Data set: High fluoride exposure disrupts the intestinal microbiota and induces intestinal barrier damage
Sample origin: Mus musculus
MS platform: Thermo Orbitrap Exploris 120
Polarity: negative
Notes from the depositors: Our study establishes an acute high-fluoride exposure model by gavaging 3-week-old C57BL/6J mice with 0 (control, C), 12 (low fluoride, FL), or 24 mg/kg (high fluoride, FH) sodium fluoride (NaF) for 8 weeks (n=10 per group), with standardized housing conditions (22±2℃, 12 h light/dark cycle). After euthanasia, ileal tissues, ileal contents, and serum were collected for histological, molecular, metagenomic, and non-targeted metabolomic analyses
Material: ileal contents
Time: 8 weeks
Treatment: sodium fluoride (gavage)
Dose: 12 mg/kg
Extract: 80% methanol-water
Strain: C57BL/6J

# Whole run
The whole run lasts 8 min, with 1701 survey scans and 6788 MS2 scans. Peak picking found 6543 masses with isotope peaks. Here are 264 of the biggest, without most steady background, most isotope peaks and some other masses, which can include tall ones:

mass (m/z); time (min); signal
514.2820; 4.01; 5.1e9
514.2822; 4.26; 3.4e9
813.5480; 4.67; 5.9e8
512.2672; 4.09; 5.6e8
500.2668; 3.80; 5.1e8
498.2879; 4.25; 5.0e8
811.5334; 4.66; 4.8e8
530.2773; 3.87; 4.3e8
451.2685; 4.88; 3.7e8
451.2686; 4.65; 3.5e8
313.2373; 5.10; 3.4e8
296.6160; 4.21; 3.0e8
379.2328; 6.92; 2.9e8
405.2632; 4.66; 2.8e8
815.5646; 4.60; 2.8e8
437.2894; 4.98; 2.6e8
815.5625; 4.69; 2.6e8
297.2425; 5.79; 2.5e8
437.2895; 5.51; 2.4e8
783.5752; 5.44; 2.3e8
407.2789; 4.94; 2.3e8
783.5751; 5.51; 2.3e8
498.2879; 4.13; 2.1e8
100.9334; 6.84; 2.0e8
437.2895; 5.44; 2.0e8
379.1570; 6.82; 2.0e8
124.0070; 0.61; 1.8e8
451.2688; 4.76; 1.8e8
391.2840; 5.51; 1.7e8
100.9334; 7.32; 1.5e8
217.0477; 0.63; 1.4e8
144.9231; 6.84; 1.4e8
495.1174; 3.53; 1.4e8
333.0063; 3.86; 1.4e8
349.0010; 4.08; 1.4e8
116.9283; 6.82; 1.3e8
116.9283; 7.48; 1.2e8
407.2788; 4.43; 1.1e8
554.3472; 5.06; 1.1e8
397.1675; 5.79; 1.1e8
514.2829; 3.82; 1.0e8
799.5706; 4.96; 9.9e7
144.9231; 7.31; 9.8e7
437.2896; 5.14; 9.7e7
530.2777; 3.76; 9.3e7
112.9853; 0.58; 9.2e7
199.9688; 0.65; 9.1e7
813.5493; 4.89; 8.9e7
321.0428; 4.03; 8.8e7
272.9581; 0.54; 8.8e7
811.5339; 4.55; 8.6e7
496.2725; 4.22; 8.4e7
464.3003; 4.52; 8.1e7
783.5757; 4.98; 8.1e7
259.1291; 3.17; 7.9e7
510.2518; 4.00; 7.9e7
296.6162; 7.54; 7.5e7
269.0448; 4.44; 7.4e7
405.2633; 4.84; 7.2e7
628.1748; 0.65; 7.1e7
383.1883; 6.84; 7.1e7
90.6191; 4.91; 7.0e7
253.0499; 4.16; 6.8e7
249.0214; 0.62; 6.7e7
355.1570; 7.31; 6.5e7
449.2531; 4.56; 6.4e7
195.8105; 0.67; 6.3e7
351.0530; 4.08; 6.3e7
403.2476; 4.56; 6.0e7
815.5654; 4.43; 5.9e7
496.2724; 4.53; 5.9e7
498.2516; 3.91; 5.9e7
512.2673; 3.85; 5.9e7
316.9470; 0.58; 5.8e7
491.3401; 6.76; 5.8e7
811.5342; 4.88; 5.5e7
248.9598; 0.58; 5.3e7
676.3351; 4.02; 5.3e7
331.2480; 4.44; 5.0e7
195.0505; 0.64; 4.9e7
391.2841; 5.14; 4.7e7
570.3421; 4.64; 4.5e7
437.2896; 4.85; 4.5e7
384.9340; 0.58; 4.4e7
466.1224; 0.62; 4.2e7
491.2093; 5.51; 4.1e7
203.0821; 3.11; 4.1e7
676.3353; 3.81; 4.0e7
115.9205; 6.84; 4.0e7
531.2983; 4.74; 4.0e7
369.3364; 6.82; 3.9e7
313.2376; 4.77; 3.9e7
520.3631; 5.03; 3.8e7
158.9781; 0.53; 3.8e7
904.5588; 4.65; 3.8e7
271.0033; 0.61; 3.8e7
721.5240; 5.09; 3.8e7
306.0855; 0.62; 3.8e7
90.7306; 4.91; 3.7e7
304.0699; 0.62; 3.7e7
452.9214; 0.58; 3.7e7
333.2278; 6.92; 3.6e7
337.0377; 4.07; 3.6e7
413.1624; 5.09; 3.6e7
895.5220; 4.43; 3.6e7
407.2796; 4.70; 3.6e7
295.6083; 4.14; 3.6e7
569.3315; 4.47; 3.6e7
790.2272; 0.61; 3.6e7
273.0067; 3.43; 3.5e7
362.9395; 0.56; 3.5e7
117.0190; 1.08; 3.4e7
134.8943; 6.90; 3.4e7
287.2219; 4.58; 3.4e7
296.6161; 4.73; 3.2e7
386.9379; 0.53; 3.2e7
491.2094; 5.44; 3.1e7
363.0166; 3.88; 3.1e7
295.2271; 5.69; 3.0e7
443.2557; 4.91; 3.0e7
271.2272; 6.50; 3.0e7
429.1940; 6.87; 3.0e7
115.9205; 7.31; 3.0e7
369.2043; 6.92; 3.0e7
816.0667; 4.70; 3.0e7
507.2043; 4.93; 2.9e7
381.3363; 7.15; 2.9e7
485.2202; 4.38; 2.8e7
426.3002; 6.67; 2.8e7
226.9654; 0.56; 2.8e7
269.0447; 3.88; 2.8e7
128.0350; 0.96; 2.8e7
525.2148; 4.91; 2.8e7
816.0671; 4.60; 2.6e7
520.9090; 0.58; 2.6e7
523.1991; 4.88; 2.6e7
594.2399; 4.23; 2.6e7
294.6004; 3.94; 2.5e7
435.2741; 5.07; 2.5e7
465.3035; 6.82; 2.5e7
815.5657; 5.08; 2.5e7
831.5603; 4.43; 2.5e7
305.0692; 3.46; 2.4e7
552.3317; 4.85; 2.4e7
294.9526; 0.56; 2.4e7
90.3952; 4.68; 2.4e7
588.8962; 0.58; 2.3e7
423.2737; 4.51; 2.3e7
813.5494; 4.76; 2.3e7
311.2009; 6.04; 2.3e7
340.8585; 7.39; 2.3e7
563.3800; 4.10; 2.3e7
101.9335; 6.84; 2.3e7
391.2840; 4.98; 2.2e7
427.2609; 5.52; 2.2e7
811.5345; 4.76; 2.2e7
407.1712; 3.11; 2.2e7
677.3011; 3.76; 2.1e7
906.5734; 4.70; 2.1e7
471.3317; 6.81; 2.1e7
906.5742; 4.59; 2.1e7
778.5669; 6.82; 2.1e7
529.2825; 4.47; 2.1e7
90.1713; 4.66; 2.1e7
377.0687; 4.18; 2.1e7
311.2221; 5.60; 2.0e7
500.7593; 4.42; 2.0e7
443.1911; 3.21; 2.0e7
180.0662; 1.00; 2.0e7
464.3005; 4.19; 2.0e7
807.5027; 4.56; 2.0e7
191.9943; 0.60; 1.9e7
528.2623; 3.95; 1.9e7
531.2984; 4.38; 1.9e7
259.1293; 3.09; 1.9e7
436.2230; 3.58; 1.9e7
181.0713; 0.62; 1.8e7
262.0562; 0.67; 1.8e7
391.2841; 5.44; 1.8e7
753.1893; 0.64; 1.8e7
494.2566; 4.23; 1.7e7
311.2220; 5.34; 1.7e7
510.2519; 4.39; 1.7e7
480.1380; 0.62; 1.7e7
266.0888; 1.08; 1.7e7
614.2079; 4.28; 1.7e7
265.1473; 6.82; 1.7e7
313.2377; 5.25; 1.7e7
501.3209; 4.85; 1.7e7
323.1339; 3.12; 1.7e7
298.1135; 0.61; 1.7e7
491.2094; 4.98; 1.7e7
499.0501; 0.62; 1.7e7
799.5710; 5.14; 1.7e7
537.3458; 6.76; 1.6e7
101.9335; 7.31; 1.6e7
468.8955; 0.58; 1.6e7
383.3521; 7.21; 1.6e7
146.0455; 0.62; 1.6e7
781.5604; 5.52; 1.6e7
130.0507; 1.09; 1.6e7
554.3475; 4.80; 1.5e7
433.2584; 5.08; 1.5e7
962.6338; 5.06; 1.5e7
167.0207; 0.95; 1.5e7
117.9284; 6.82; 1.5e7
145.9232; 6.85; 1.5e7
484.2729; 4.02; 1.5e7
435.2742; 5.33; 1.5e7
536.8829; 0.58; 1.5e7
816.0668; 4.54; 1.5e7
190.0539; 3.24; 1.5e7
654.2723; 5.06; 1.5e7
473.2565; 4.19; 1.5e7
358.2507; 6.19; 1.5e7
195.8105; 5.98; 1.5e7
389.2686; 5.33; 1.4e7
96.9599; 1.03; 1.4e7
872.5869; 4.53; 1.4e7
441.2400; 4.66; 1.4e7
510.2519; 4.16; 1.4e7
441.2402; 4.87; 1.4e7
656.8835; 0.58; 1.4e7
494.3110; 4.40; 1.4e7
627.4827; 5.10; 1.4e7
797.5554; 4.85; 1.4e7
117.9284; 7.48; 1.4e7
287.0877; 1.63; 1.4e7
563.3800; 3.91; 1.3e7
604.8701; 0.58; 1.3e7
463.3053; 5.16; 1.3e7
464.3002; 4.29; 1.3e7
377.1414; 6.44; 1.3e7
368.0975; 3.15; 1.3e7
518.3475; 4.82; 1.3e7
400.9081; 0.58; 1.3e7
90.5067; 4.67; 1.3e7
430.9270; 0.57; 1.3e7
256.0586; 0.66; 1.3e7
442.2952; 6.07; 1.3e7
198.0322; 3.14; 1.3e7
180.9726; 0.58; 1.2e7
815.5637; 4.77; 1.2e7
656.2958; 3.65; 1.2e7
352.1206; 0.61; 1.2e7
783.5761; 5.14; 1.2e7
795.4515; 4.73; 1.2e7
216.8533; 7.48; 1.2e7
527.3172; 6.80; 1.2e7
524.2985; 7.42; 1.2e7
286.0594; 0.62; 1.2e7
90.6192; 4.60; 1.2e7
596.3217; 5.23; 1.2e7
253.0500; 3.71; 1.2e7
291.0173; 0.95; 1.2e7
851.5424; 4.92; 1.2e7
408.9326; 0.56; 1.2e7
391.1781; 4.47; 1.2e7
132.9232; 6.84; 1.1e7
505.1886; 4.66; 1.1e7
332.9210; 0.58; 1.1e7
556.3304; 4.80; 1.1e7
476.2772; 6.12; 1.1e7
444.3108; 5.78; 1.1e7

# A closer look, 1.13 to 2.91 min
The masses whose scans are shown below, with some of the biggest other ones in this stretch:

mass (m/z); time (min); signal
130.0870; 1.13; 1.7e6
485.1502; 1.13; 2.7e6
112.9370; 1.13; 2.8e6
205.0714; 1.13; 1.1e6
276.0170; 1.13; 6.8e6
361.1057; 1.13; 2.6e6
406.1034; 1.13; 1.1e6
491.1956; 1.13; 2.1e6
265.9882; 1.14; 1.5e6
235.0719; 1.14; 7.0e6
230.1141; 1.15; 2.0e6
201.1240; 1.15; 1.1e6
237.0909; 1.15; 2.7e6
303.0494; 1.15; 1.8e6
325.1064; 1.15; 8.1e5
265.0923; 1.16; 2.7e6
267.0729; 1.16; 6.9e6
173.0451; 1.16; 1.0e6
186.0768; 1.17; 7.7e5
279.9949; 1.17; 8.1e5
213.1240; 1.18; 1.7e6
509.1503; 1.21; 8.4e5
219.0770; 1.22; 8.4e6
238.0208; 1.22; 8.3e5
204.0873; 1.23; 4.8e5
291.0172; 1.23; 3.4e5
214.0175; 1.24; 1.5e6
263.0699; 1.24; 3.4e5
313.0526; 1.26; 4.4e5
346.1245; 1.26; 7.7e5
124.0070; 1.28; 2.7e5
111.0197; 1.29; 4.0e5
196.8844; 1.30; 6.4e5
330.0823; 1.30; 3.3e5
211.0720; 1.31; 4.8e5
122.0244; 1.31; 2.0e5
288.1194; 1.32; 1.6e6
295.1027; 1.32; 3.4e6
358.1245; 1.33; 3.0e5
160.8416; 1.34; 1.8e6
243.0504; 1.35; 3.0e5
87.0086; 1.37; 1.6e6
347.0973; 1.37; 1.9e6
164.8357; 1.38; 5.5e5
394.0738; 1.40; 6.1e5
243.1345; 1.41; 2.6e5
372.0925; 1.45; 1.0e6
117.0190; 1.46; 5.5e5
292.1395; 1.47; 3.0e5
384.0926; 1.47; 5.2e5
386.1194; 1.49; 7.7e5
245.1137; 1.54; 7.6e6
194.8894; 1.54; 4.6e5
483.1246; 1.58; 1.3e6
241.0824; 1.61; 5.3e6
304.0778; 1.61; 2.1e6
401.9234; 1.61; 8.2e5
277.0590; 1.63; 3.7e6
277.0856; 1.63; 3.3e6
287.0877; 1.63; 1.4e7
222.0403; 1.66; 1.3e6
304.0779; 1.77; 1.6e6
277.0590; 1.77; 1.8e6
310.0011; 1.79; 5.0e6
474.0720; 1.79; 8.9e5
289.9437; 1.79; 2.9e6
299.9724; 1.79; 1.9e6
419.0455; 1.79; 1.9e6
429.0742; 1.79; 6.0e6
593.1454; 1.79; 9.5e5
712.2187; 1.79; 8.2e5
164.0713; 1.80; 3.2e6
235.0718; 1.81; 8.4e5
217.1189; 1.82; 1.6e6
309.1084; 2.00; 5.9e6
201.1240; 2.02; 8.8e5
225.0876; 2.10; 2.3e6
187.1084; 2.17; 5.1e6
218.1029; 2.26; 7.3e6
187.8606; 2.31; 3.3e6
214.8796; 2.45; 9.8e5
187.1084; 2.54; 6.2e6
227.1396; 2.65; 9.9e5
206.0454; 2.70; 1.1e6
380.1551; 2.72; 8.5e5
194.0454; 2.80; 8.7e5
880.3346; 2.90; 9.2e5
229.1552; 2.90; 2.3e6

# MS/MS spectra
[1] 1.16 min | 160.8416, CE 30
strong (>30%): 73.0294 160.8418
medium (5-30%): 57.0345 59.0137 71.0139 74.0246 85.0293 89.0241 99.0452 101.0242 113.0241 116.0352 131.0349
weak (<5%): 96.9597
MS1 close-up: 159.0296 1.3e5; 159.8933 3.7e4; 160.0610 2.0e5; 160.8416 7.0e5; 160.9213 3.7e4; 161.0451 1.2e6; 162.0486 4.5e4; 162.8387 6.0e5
Formula: undetermined. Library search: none. The spectrum may be mixed.

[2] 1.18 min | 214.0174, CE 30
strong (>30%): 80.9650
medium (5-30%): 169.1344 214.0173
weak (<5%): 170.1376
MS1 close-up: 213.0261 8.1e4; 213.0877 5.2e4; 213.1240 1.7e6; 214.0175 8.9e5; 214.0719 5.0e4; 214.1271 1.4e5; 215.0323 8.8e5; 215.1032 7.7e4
Likely formula C8H9NO4S ([M-H]-, ion C8H8NO4S-). (p = 0.98).
Peaks: 80.9650 HO3S-; 214.0173 C8H8NO4S- (precursor)

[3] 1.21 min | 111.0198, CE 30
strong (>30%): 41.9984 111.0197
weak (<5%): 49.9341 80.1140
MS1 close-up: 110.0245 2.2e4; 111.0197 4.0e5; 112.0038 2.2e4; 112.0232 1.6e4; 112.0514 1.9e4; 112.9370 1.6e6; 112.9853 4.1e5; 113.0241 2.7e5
The ion is C4H3N2O2-. May be an in-source fragment. (p = 1.00).
Peaks: 41.9984 CNO- (loss of C3H3NO); 111.0197 C4H3N2O2- (precursor)

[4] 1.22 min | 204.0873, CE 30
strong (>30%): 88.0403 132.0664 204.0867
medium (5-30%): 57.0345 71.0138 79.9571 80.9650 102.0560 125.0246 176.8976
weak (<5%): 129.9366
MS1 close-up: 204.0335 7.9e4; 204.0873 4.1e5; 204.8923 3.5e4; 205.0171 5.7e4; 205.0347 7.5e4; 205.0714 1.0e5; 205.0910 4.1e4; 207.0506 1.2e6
The ion is C8H14NO5-. (p = 1.00).
Peaks: 57.0345 C3H5O-; 71.0138 C3H3O2-; 88.0403 C3H6NO2-; 102.0560 C4H8NO2-; 125.0246 C6H5O3-; 132.0664 C5H10NO3- (loss of C3H4O2); 204.0867 C8H14NO5- (precursor)

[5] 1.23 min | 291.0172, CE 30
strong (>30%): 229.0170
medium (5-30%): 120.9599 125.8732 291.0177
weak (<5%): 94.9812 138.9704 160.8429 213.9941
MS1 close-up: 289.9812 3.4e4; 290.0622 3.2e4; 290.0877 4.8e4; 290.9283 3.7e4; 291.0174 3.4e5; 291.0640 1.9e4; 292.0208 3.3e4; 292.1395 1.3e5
Likely formula C10H12O8S ([M-H]-, ion C10H11O8S-). (p = 0.92).
Peaks: 120.9599 C2HO4S-; 138.9704 C2H3O5S-; 229.0170 C9H9O5S- (loss of CH2O3); 291.0177 C10H11O8S- (precursor)
Ranked candidates for C10H12O8S [M-H]-: 0.20 COc1cc(C(O)C(C(=O)O)S(=O)(=O)O)ccc1O (in silico); 0.80 something else

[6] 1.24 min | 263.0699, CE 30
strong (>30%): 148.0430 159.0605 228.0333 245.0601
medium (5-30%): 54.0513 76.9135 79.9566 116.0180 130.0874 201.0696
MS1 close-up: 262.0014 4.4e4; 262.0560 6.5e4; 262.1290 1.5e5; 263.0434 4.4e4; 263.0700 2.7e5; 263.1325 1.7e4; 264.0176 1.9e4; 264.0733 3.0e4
Likely formula C9H16N2O5S ([M-H]-, ion C9H15N2O5S-). (p = 0.98). Likely class: Carboxylic acids and derivatives.
Peaks: 116.0180 C4H6NOS-; 130.0874 C6H12NO2-; 148.0430 C5H10NO2S-; 201.0696 C8H13N2O2S- (loss of CH2O3); 228.0333 C9H10NO4S- (loss of H2O + NH3); 245.0601 C9H13N2O4S- (loss of H2O)
Ranked candidates for C9H16N2O5S [M-H]-: 0.48 Asp-Met, CSCCC(NC(=O)C(N)CC(=O)O)C(=O)O; 0.52 something else

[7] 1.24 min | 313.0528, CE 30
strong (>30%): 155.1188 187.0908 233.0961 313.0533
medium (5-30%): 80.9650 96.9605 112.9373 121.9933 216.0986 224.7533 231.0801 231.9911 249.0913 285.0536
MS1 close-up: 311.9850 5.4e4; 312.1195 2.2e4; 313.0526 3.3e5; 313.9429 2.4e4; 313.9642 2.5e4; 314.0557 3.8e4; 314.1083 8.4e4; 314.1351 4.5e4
Likely formula C9H18N2O6S2 ([M-H]-, ion C9H17N2O6S2-). (p = 0.99). Likely class: Carboxylic acids and derivatives.
Peaks: 80.9650 HO3S-; 96.9605 HO4S-; 112.9373 HO3S2-; 155.1188 C8H15N2O-; 187.0908 C8H15N2OS-; 231.0801 C9H15N2O3S- (loss of H2O3S); 233.0961 C9H17N2O3S- (loss of SO3); 249.0913 C9H17N2O4S- (loss of O2S); 313.0533 C9H17N2O6S2- (precursor)

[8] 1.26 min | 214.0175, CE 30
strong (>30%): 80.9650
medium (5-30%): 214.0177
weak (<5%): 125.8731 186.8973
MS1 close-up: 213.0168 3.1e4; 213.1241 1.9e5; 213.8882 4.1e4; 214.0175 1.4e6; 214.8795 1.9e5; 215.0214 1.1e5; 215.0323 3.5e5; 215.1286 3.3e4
Likely formula C8H9NO4S ([M-H]-, ion C8H8NO4S-). (p = 0.97).
Peaks: 80.9650 HO3S-; 214.0177 C8H8NO4S- (precursor)

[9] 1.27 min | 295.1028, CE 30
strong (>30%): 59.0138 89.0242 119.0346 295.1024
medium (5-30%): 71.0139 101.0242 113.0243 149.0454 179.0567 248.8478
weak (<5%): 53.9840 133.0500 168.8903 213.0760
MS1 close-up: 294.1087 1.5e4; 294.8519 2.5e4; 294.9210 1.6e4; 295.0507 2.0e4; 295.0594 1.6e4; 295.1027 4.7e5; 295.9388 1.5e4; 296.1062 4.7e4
Likely formula C11H20O9 ([M-H]-, ion C11H19O9-). (p = 0.96).
Peaks: 59.0138 C2H3O2-; 71.0139 C3H3O2-; 89.0242 C3H5O3-; 101.0242 C4H5O3-; 113.0243 C5H5O3-; 119.0346 C4H7O4-; 133.0500 C5H9O4-; 149.0454 C5H9O5-; 213.0760 C10H13O5-; 295.1024 C11H19O9- (precursor)

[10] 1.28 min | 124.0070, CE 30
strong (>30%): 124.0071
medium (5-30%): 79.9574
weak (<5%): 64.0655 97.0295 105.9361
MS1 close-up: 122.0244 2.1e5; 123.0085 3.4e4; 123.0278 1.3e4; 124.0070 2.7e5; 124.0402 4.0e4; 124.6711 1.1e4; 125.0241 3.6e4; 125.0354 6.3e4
Likely formula C2H7NO3S ([M-H]-, ion C2H6NO3S-). (p = 0.93).
Ranked candidates for C2H7NO3S [M-H]-: 0.48 Taurine, NCCS(=O)(=O)O; 0.03 dimethylsulfamic acid, CN(C)S(=O)(=O)O; 0.49 something else

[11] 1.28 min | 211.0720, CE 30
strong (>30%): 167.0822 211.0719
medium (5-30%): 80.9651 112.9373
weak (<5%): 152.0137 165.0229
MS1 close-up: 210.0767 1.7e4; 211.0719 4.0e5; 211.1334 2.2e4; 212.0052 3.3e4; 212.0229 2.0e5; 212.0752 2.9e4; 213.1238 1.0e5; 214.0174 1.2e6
Likely formula C9H12N2O4 ([M-H]-, ion C9H11N2O4-). (p = 0.99).
Peaks: 167.0822 C8H11N2O2- (loss of CO2); 211.0719 C9H11N2O4- (precursor)

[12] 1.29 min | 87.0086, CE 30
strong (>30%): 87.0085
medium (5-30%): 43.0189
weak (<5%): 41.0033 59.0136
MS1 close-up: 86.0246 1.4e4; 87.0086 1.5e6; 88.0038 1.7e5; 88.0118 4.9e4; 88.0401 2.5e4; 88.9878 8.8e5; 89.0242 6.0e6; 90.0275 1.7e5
The ion is C3H3O3-. (p = 1.00).
Peaks: 41.0033 C2HO- (loss of CH2O2); 43.0189 C2H3O- (loss of CO2); 59.0136 C2H3O2- (loss of CO); 87.0085 C3H3O3- (precursor)

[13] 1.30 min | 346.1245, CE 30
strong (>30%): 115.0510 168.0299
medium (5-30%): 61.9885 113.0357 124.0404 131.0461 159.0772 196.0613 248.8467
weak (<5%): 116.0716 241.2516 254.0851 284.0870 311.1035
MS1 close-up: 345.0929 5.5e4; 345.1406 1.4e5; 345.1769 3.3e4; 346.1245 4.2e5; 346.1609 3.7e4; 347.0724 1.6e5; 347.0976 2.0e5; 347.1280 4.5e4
Likely formula C13H21N3O8 ([M-H]-, ion C13H20N3O8-). (p = 0.98).
Peaks: 113.0357 C4H5N2O2-; 115.0510 C4H7N2O2-; 124.0404 C6H6NO2-; 131.0461 C4H7N2O3-; 159.0772 C6H11N2O3-; 168.0299 C7H6NO4-; 196.0613 C9H10NO4-
Ranked candidates for C13H21N3O8 [M-H]-: 0.20 CC(=O)NC(C(=O)NC(CC(=O)O)C(=O)NC(C)C(=O)O)C(C)O (in silico); 0.80 something else

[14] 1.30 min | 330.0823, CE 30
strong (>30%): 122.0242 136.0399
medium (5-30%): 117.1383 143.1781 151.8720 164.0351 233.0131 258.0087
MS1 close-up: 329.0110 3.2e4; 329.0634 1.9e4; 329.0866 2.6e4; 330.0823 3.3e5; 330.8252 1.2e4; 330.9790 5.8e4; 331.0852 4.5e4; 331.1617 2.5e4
Best ion formula, uncertain: C13H16NO9-. (p = 0.77).
Peaks: 122.0242 C6H4NO2-; 136.0399 C7H6NO2-; 164.0351 C8H6NO3-

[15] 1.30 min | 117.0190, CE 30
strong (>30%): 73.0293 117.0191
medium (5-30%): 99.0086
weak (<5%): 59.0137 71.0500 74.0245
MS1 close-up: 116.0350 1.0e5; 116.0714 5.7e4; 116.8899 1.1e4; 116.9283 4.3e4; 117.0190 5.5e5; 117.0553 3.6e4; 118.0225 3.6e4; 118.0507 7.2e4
The ion is C4H5O4-. (p = 1.00).
Peaks: 59.0137 C2H3O2- (loss of C2H2O2); 73.0293 C3H5O2- (loss of CO2); 99.0086 C4H3O3- (loss of H2O); 117.0191 C4H5O4- (precursor)

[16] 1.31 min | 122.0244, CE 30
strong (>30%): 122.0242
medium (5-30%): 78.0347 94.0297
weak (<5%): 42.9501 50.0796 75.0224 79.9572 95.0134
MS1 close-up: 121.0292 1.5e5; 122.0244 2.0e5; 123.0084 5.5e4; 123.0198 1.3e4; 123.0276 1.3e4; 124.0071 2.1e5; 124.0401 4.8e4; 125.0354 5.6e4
Likely formula C6H5NO2 ([M-H]-, ion C6H4NO2-). (p = 0.96).
Peaks: 78.0347 C5H4N- (loss of CO2); 94.0297 C5H4NO- (loss of CO); 95.0134 C5H3O2- (loss of HCN); 122.0242 C6H4NO2- (precursor)
Ranked candidates for C6H5NO2 [M-H]-: 0.19 O=C1C=CC(=NO)C=C1; 0.09 2-hydroxy-4-iminocyclohexa-2,5-dien-1-one, N=C1C=CC(=O)C(O)=C1; 0.06 nicotinic acid, O=C(O)c1cccnc1; 0.03 5-iminocyclohex-2-ene-1,4-dione, N=C1CC(=O)C=CC1=O; 0.63 something else

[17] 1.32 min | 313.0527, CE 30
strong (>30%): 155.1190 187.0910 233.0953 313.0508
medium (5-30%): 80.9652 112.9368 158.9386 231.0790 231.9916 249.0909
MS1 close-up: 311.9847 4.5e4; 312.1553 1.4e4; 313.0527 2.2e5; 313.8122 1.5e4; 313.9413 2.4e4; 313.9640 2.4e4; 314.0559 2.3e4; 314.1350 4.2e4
Likely formula C9H18N2O6S2 ([M-H]-, ion C9H17N2O6S2-). (p = 1.00). Likely class: Carboxylic acids and derivatives.
Peaks: 80.9652 HO3S-; 112.9368 HO3S2-; 155.1190 C8H15N2O-; 187.0910 C8H15N2OS-; 233.0953 C9H17N2O3S- (loss of SO3); 249.0909 C9H17N2O4S- (loss of O2S); 313.0508 C9H17N2O6S2- (precursor)

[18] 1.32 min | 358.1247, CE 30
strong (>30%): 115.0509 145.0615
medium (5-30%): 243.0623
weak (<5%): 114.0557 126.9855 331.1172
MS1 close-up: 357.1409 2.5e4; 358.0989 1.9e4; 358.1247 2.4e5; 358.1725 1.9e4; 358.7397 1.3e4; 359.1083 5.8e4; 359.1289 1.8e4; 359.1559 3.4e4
Likely formula C14H21N3O8 ([M-H]-, ion C14H20N3O8-). (p = 1.00).
Peaks: 114.0557 C5H8NO2-; 115.0509 C4H7N2O2-; 145.0615 C5H9N2O3-; 243.0623 C9H11N2O6-
Ranked candidates for C14H21N3O8 [M-H]-: 0.23 CC(=O)NC(CO)C(=O)NC(CC(=O)O)C(=O)N1CCCC1C(=O)O (in silico); 0.77 something else

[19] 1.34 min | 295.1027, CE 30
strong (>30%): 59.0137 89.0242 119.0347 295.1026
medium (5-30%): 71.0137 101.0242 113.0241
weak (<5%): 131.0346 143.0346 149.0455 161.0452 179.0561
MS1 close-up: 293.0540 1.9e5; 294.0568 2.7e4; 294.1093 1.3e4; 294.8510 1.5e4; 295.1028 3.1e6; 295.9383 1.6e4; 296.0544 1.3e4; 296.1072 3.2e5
Likely formula C11H20O9 ([M-H]-, ion C11H19O9-). (p = 0.98).
Peaks: 59.0137 C2H3O2-; 71.0137 C3H3O2-; 89.0242 C3H5O3-; 101.0242 C4H5O3-; 113.0241 C5H5O3-; 119.0347 C4H7O4-; 131.0346 C5H7O4-; 143.0346 C6H7O4-; 149.0455 C5H9O5-; 179.0561 C6H11O6-; 295.1026 C11H19O9- (precursor)

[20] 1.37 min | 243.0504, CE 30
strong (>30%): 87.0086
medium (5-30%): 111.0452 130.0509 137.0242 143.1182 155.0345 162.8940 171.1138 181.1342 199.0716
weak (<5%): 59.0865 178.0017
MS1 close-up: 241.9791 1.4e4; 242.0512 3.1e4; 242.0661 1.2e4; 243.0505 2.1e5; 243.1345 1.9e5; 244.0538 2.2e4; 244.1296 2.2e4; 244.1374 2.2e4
Likely formula C10H12O7 ([M-H]-, ion C10H11O7-). (p = 0.96).
Peaks: 87.0086 C3H3O3-; 111.0452 C6H7O2-; 137.0242 C7H5O3-; 155.0345 C7H7O4- (loss of C3H4O3)
Ranked candidates for C10H12O7 [M-H]-: 0.38 C=C(OC1CC(C(=O)O)=CC(O)C1O)C(=O)O; 0.04 CC1(C(=O)O)OC2C=C(C(=O)O)CC(O)C2O1 (in silico); 0.58 something else

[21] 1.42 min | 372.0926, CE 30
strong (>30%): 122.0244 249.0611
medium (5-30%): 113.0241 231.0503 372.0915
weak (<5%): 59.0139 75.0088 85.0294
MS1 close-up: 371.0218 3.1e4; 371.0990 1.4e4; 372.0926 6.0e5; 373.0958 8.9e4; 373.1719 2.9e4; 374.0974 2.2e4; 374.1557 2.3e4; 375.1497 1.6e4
The ion is C15H18NO10-. (p = 1.00). Likely class: Organooxygen compounds.
Peaks: 59.0139 C2H3O2-; 75.0088 C2H3O3-; 85.0294 C4H5O2-; 113.0241 C5H5O3-; 122.0244 C6H4NO2-; 231.0503 C9H11O7-; 249.0611 C9H13O8-; 372.0915 C15H18NO10- (precursor)

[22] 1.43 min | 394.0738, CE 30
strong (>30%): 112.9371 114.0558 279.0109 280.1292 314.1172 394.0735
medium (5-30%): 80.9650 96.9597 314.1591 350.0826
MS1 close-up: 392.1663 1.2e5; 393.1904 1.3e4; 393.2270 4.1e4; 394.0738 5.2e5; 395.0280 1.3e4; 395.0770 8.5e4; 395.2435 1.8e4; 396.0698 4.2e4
The ion is C13H20N3O7S2-. (p = 1.00).
Peaks: 80.9650 HO3S-; 96.9597 HO4S-; 112.9371 HO3S2-; 114.0558 C5H8NO2-; 279.0109 C8H11N2O5S2-; 280.1292 C13H18N3O4-; 314.1172 C13H20N3O4S- (loss of SO3); 394.0735 C13H20N3O7S2- (precursor)

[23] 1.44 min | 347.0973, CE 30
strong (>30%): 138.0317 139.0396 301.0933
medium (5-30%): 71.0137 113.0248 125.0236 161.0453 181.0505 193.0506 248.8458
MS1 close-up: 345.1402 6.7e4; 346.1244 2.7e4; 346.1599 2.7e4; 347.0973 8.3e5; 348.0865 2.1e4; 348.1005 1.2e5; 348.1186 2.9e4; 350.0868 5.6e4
The ion is C14H19O10-. (p = 1.00). Likely class: Organooxygen compounds.
Peaks: 71.0137 C3H3O2-; 113.0248 C5H5O3-; 125.0236 C6H5O3-; 138.0317 C7H6O3-•; 139.0396 C7H7O3-; 161.0453 C6H9O5-; 181.0505 C9H9O4-; 193.0506 C10H9O4-

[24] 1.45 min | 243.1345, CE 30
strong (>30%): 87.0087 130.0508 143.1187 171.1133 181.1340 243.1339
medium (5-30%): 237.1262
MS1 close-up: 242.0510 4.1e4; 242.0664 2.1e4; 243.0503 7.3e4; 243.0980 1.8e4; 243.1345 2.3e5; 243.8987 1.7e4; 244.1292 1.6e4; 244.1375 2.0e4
Likely formula C11H20N2O4 ([M-H]-, ion C11H19N2O4-). (p = 1.00). Likely class: Carboxylic acids and derivatives.
Peaks: 87.0087 C3H3O3-; 130.0508 C5H8NO3-; 143.1187 C7H15N2O-; 171.1133 C8H15N2O2- (loss of C3H4O2); 181.1340 C10H17N2O- (loss of CH2O3); 243.1339 C11H19N2O4- (precursor)
Ranked candidates for C11H20N2O4 [M-H]-: 0.30 CC(C)CC(N)C(=O)N1CC(O)CC1C(=O)O; 0.24 isoleucyl-hydroxyproline, CCC(C)C(N)C(=O)N1CC(O)CC1C(=O)O; 0.46 something else

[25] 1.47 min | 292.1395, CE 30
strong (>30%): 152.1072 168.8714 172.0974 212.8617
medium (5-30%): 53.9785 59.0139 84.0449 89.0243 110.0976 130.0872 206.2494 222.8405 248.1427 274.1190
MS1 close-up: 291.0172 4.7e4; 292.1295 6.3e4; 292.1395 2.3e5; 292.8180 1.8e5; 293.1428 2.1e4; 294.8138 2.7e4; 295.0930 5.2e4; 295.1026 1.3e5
Best ion formula, uncertain: C12H22NO7-. (p = 0.90) The spectrum may be mixed.
Peaks: 59.0139 C2H3O2-; 84.0449 C4H6NO-; 89.0243 C3H5O3-; 110.0976 C7H12N-; 130.0872 C6H12NO2-; 152.1072 C9H14NO-; 172.0974 C8H14NO3-

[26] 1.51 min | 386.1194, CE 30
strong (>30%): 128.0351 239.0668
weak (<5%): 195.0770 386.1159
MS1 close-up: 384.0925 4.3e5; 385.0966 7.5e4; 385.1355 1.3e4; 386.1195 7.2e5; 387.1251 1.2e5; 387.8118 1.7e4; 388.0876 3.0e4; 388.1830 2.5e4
Best ion formula, uncertain: C15H20N3O9-. (p = 0.81).
Peaks: 128.0351 C5H6NO3-; 239.0668 C10H11N2O5-; 386.1159 C15H20N3O9- (precursor)

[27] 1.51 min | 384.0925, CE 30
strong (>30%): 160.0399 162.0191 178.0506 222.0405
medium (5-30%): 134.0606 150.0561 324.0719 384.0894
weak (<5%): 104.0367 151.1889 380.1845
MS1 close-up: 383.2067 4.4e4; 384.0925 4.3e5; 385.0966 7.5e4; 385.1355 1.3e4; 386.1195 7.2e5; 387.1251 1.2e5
Likely formula C16H19NO10 ([M-H]-, ion C16H18NO10-). (p = 0.99).
Peaks: 134.0606 C8H8NO-; 150.0561 C8H8NO2-; 160.0399 C9H6NO2-; 178.0506 C9H8NO3-; 222.0405 C10H8NO5-; 324.0719 C14H14NO8- (loss of C2H4O2); 384.0894 C16H18NO10- (precursor)
Ranked candidates for C16H19NO10 [M-H]-: 0.24 Zeanoside C, O=C(O)CC1(O)C(=O)Nc2c(OC3OC(CO)C(O)C(O)C3O)cccc21; 0.09 O=C(O)CC1(O)C(=O)Nc2ccc(OC3OC(CO)C(O)C(O)C3O)cc21; 0.67 something else

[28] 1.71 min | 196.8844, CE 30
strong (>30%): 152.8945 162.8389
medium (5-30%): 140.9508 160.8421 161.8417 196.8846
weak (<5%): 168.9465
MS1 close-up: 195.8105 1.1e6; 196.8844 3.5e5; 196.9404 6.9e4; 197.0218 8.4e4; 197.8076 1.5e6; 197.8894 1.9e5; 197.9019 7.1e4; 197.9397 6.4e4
Likely inorganic or metal-containing ion. (p = 0.80)

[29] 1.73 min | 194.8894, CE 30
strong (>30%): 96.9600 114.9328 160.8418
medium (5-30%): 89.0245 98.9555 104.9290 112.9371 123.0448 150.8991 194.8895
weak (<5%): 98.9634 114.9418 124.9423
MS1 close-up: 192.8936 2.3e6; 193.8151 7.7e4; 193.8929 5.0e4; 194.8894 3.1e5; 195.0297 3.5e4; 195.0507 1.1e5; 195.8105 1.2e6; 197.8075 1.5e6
Likely inorganic or metal-containing ion. (p = 0.80)

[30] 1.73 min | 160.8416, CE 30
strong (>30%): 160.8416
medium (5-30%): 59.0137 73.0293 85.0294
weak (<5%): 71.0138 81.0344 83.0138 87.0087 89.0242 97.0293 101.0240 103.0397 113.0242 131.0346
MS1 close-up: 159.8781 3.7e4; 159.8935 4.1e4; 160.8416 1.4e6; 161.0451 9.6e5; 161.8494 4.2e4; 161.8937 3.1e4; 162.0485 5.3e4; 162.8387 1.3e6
Formula: undetermined. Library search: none.

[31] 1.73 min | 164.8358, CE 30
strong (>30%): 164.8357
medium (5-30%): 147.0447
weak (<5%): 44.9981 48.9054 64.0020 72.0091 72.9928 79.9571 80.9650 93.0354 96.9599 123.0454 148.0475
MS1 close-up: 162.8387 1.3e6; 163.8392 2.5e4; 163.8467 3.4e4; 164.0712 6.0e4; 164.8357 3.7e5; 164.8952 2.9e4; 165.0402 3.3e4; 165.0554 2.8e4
Formula: undetermined. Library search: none.

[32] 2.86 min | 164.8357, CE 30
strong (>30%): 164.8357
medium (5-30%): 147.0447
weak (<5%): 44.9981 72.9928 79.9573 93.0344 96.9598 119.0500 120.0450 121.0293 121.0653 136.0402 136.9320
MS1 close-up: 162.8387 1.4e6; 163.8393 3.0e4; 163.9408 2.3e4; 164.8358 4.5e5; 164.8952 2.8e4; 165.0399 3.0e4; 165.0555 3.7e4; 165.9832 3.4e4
Formula: undetermined. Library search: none.

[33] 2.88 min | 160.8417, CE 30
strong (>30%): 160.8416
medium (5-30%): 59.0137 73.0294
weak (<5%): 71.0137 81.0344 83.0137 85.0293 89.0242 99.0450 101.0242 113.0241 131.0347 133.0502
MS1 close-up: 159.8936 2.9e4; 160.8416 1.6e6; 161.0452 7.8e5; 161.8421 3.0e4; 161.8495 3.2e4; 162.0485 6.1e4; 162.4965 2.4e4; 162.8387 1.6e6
Formula: undetermined. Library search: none.

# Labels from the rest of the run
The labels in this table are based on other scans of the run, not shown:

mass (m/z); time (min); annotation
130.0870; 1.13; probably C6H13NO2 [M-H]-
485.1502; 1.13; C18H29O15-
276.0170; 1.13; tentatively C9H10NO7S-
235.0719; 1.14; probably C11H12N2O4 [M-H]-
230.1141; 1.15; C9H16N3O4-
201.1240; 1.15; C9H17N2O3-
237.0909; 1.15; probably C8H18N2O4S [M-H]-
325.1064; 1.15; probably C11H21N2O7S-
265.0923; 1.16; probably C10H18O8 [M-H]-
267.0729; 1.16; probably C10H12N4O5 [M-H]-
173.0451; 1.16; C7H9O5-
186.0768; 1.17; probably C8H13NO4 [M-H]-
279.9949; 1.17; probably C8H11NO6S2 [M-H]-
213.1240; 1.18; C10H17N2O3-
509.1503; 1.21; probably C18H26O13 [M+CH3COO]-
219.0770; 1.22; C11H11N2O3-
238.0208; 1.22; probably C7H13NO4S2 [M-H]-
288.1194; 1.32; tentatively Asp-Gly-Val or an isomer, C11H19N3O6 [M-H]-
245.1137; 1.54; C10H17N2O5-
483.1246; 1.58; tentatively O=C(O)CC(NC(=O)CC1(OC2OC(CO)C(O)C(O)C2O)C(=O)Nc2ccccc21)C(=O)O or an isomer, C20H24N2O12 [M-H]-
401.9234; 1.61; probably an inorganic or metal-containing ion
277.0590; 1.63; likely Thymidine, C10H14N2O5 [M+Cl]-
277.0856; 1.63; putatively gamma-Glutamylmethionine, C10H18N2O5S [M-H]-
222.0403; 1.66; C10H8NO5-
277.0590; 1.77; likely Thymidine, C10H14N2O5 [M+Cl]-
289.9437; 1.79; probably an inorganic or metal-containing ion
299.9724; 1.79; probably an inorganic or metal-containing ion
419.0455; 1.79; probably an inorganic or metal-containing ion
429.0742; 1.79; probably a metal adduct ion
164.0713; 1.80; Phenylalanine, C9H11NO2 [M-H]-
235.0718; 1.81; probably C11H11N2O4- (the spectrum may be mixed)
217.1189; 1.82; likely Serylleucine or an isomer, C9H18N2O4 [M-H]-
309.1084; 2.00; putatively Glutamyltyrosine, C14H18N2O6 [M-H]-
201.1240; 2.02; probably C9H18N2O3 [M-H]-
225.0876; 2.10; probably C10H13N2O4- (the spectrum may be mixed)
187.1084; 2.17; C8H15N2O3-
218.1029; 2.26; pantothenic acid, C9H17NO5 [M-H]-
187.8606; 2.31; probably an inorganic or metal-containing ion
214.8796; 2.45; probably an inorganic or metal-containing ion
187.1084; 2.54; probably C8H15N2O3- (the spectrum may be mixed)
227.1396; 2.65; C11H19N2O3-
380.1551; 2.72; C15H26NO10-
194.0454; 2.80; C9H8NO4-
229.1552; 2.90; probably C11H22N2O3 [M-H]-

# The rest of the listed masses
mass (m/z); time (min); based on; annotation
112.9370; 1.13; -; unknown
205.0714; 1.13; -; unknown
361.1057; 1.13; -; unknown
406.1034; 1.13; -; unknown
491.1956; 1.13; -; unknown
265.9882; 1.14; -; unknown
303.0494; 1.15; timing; probably [M+Cl]- of the molecule that gives 267.0729 (C10H12N4O5)
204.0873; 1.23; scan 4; C8H14NO5-
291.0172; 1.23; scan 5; probably C10H12O8S [M-H]-
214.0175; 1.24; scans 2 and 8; probably C8H9NO4S [M-H]-
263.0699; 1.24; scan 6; probably C9H16N2O5S [M-H]-
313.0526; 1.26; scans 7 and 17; probably C9H18N2O6S2 [M-H]-
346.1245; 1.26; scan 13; probably C13H21N3O8 [M-H]-
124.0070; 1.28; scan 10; probably C2H7NO3S [M-H]-
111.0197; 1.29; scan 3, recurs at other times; C4H3N2O2- (perhaps background, or a peak's tail)
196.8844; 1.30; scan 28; probably an inorganic or metal-containing ion
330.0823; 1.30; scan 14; tentatively C13H16NO9-
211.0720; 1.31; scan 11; probably C9H12N2O4 [M-H]-
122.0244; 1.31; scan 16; probably C6H5NO2 [M-H]-
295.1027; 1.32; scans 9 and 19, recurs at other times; probably C11H20O9 [M-H]- (perhaps background, or a peak's tail)
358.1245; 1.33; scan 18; probably C14H21N3O8 [M-H]-
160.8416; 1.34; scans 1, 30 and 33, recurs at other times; unknown (perhaps background, or a peak's tail)
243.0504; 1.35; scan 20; probably C10H12O7 [M-H]-
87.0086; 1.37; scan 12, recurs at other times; C3H3O3- (perhaps background, or a peak's tail)
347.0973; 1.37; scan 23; C14H19O10-
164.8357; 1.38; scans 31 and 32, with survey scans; probably an isotope peak of 162.8387
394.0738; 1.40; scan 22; C13H20N3O7S2-
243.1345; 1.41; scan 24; probably C11H20N2O4 [M-H]-
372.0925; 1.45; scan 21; C15H18NO10-
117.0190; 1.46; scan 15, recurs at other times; C4H5O4- (perhaps background, or a peak's tail)
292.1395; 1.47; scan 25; tentatively C12H22NO7- (the spectrum may be mixed)
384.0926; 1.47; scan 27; probably C16H19NO10 [M-H]-
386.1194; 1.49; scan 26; tentatively C15H20N3O9-
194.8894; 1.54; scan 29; probably an inorganic or metal-containing ion
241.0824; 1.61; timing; probably [M-H]- of the molecule that gives 277.0590 (likely Thymidine)
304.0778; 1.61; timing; probably [M+NO3]- of the molecule that gives 277.0590 (likely Thymidine)
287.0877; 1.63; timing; probably [M+HCOO]- of the molecule that gives 277.0590 (likely Thymidine)
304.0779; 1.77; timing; probably [M+NO3]- of the molecule that gives 277.0590 (likely Thymidine)
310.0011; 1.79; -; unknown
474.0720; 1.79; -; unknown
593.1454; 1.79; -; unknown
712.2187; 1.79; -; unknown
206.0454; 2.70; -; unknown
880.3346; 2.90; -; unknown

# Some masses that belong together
- At 1.16 min, 2 masses probably come from one molecule, C10H12N4O5: 267.0729 [M-H]- and 303.0494 [M+Cl]-.
- At 1.63 min, 4 masses probably come from one molecule, likely Thymidine (C10H14N2O5): 277.0590 [M+Cl]-, 241.0824 [M-H]-, 287.0877 [M+HCOO]- and 304.0778 [M+NO3]-.
- At 1.77 min, 2 masses probably come from one molecule, likely Thymidine (C10H14N2O5): 277.0590 [M+Cl]- and 304.0779 [M+NO3]-.